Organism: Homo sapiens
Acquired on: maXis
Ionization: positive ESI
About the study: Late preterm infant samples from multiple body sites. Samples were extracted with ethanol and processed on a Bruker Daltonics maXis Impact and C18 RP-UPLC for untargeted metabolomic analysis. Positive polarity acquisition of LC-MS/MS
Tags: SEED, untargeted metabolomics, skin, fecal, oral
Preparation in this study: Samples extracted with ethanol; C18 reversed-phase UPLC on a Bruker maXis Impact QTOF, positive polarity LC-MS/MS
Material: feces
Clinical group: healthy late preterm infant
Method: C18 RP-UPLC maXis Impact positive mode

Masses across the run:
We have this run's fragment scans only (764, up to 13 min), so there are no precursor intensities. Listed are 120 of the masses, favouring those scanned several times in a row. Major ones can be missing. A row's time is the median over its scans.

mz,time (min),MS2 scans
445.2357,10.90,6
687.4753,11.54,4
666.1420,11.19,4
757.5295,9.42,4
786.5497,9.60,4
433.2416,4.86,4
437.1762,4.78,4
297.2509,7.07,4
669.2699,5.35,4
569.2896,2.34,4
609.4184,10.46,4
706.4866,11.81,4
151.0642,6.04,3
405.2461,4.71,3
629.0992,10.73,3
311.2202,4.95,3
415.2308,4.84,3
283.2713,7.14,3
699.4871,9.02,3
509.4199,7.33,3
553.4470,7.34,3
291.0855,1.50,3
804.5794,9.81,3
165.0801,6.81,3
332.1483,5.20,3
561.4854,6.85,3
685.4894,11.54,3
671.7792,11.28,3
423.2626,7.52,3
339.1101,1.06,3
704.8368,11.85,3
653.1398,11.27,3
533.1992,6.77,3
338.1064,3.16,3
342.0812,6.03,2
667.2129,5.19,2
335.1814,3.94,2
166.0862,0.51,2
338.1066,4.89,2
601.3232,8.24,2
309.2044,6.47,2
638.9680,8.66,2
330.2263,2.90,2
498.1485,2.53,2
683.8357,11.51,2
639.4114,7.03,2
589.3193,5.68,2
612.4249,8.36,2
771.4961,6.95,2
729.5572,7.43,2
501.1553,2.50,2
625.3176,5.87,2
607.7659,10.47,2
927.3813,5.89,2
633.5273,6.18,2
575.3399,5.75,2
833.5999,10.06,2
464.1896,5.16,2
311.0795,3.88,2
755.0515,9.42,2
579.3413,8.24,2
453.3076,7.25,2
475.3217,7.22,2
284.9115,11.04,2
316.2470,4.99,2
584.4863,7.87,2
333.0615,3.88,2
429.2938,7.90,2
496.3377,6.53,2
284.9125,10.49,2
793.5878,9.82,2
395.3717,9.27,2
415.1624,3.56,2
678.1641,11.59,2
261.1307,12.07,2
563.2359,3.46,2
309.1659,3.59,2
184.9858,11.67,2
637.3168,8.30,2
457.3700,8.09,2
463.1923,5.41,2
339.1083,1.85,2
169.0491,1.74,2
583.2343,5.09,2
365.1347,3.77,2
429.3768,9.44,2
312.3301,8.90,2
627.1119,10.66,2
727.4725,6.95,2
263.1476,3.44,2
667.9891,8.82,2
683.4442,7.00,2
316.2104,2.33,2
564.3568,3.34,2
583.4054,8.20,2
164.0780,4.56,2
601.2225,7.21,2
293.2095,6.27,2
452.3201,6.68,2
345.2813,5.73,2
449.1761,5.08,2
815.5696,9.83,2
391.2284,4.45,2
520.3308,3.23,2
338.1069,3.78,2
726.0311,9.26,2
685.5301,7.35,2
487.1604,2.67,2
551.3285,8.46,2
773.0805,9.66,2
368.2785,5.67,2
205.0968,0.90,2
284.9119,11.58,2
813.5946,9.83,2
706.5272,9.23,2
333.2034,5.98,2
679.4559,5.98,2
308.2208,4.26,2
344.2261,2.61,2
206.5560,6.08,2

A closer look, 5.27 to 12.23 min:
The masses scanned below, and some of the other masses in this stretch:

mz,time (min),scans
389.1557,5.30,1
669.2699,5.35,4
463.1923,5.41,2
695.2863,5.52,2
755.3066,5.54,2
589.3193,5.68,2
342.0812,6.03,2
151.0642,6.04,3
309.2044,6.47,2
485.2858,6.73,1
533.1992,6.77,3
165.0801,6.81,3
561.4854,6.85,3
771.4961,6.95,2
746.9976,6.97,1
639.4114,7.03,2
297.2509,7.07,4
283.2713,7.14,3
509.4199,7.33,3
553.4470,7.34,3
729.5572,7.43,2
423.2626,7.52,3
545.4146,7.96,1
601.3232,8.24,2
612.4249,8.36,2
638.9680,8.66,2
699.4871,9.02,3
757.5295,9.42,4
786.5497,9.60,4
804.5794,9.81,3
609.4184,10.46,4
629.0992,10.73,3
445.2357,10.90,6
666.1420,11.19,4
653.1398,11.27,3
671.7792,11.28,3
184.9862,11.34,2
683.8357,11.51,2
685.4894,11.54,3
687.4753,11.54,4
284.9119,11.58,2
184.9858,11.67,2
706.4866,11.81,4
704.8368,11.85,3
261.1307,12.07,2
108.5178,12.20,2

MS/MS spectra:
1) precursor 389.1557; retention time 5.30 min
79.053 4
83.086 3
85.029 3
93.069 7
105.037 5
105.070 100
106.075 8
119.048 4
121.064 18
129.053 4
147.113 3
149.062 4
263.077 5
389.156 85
Fragments with one fitting formula: 105.070 C8H9+, 93.069 C7H9+. No formula scored well. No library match.

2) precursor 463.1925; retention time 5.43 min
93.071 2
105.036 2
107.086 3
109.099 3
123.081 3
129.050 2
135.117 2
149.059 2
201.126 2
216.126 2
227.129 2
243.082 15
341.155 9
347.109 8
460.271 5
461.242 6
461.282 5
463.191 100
Best ion formula, uncertain: C22H32NaO9+. A better scan would help confirm this. Confidence 0.78.
Fragment ions:
  m/z 107.086 C8H11+
  m/z 123.081 C8H11O+
  m/z 135.117 C10H15+
  m/z 149.059 C9H9O2+
  m/z 201.126 C14H17O+
  m/z 243.082 C9H16NaO6+
  m/z 341.155 C15H26NaO7+
  m/z 347.109 C16H20NaO7+
  m/z 463.191 C22H32NaO9+ (precursor)

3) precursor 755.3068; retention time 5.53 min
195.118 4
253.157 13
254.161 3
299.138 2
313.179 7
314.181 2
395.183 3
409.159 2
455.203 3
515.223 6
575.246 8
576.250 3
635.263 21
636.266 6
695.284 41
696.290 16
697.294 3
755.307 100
Best ion formula, uncertain: C34H52NaO17+. Confidence 0.67.
Fragment ions:
  m/z 253.157 C18H21O+
  m/z 313.179 C20H25O3+
  m/z 455.203 C24H32NaO7+
  m/z 515.223 C26H36NaO9+
  m/z 575.246 C28H40NaO11+
  m/z 635.263 C30H44NaO13+
  m/z 695.284 C32H48NaO15+
  m/z 755.307 C34H52NaO17+ (precursor)

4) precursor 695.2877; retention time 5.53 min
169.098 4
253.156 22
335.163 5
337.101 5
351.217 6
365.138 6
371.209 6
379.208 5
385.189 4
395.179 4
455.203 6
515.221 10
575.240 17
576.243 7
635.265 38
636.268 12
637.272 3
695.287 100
C32H48NaO15+; most likely C32H48O15 as [M+Na]+. No structure assigned. A better scan would help confirm this. Confidence 0.76.
Fragment ions:
  m/z 253.156 C16H22NaO+
  m/z 335.163 C22H23O3+
  m/z 351.217 C20H31O5+
  m/z 365.138 C22H21O5+
  m/z 379.208 C19H32NaO6+
  m/z 455.203 C24H32NaO7+
  m/z 515.221 C26H36NaO9+
  m/z 635.265 C30H44NaO13+
  m/z 695.287 C32H48NaO15+ (precursor)

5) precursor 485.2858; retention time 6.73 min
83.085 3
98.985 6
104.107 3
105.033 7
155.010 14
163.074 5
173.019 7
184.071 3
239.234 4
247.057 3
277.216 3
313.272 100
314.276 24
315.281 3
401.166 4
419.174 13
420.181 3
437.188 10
Probably LPG 16:0, C22H45O9P, as [M+H]+. Confidence 0.90.
Fragment ions:
  m/z 98.985 H4O4P+
  m/z 105.033 C7H5O+
  m/z 155.010 C3H8O5P+
  m/z 313.272 C19H37O3+

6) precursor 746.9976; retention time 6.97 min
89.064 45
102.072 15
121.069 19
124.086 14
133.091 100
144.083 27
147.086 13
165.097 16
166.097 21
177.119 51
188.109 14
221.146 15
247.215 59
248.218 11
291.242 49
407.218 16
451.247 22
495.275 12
Fragments with one fitting formula: 166.097 C8H12N3O+, 124.086 C6H10N3+. No formula scored well. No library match.

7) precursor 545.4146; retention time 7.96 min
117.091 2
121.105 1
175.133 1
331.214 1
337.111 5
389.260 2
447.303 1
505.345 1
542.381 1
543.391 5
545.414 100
Best ion formula, uncertain: C32H58NaO5+. Another ion of the same compound would help confirm this.

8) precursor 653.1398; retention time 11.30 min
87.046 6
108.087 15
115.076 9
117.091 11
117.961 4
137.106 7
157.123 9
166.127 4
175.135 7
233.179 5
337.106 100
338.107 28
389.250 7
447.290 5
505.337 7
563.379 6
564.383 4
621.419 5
Fragments with one fitting formula: 137.106 C8H13N2+, 117.091 C6H13O2+. No formula scored well. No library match.

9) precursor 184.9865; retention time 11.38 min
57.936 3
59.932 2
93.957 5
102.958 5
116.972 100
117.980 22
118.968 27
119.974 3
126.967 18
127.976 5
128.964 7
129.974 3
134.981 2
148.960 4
Reads as inorganic or metal-containing ion. Confidence 0.80.

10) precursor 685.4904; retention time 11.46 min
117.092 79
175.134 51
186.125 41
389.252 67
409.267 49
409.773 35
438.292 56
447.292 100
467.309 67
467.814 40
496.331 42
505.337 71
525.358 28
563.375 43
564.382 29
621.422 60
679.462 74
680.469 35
No formula scored well. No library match.

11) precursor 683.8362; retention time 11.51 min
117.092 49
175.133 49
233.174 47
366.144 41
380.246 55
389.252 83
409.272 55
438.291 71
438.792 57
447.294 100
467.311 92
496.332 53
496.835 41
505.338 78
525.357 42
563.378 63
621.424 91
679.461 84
No formula scored well. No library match.

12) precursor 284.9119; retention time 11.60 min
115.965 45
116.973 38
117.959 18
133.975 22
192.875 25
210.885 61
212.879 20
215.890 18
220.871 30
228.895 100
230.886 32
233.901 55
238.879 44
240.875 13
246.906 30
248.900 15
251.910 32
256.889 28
Reads as inorganic or metal-containing ion. Confidence 0.80.

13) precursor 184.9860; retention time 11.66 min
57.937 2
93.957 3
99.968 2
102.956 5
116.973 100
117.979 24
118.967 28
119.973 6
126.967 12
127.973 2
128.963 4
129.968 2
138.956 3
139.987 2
Reads as inorganic or metal-containing ion. Confidence 0.80.

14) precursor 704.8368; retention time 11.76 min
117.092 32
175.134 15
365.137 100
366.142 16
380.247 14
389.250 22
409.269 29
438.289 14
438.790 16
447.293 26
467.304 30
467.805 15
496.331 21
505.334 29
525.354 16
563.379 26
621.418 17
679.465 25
Fragments with one fitting formula: 117.092 C6H13O2+. No formula scored well. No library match.

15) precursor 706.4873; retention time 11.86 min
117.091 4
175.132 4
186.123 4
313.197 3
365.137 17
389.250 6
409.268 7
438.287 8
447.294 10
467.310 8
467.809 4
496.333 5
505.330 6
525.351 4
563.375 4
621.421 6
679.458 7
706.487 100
Fragments with one fitting formula: 117.091 C6H13O2+. No formula scored well. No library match.

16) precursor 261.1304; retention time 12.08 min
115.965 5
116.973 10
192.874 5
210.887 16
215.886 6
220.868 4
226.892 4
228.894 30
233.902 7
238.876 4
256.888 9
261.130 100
Reads as inorganic or metal-containing ion. Confidence 0.80.

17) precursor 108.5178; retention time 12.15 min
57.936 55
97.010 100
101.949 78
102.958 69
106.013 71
Reads as inorganic or metal-containing ion. A better scan would help confirm this. Confidence 0.76.

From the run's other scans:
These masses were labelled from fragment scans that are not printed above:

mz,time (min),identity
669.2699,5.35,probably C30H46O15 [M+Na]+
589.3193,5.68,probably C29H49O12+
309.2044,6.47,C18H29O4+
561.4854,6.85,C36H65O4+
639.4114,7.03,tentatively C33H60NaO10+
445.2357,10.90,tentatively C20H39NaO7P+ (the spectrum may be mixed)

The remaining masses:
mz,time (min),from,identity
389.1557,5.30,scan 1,no label
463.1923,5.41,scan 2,tentatively C22H32NaO9+
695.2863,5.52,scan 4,probably C32H48O15 [M+Na]+
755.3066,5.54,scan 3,tentatively C34H52NaO17+
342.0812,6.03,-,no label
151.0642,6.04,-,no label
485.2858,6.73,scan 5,"likely LPG 16:0, C22H45O9P [M+H]+"
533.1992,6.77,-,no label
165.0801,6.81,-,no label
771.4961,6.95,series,"probably a PEG-type polymer or detergent, in a series with steps of C2H4O"
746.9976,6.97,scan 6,no label
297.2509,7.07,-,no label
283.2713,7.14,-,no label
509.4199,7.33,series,"probably a PEG-type polymer or detergent, in a series with steps of C2H4O"
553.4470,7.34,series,"probably a PEG-type polymer or detergent, in a series with steps of C2H4O"
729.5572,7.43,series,"probably a PEG-type polymer or detergent, in a series with steps of C2H4O"
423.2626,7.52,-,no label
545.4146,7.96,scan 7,tentatively C32H58NaO5+
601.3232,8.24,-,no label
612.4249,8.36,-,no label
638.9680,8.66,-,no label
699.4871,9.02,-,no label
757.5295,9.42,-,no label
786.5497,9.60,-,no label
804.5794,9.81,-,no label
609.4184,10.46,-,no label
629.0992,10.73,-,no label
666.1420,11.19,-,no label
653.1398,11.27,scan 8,no label
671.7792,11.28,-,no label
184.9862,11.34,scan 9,probably an inorganic or metal-containing ion
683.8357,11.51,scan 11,no label
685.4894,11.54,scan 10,no label
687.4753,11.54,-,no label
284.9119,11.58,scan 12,probably an inorganic or metal-containing ion
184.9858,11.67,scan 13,probably an inorganic or metal-containing ion
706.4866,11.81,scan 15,no label
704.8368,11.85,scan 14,no label
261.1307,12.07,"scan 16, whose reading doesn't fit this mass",no label
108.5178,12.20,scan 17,probably an inorganic or metal-containing ion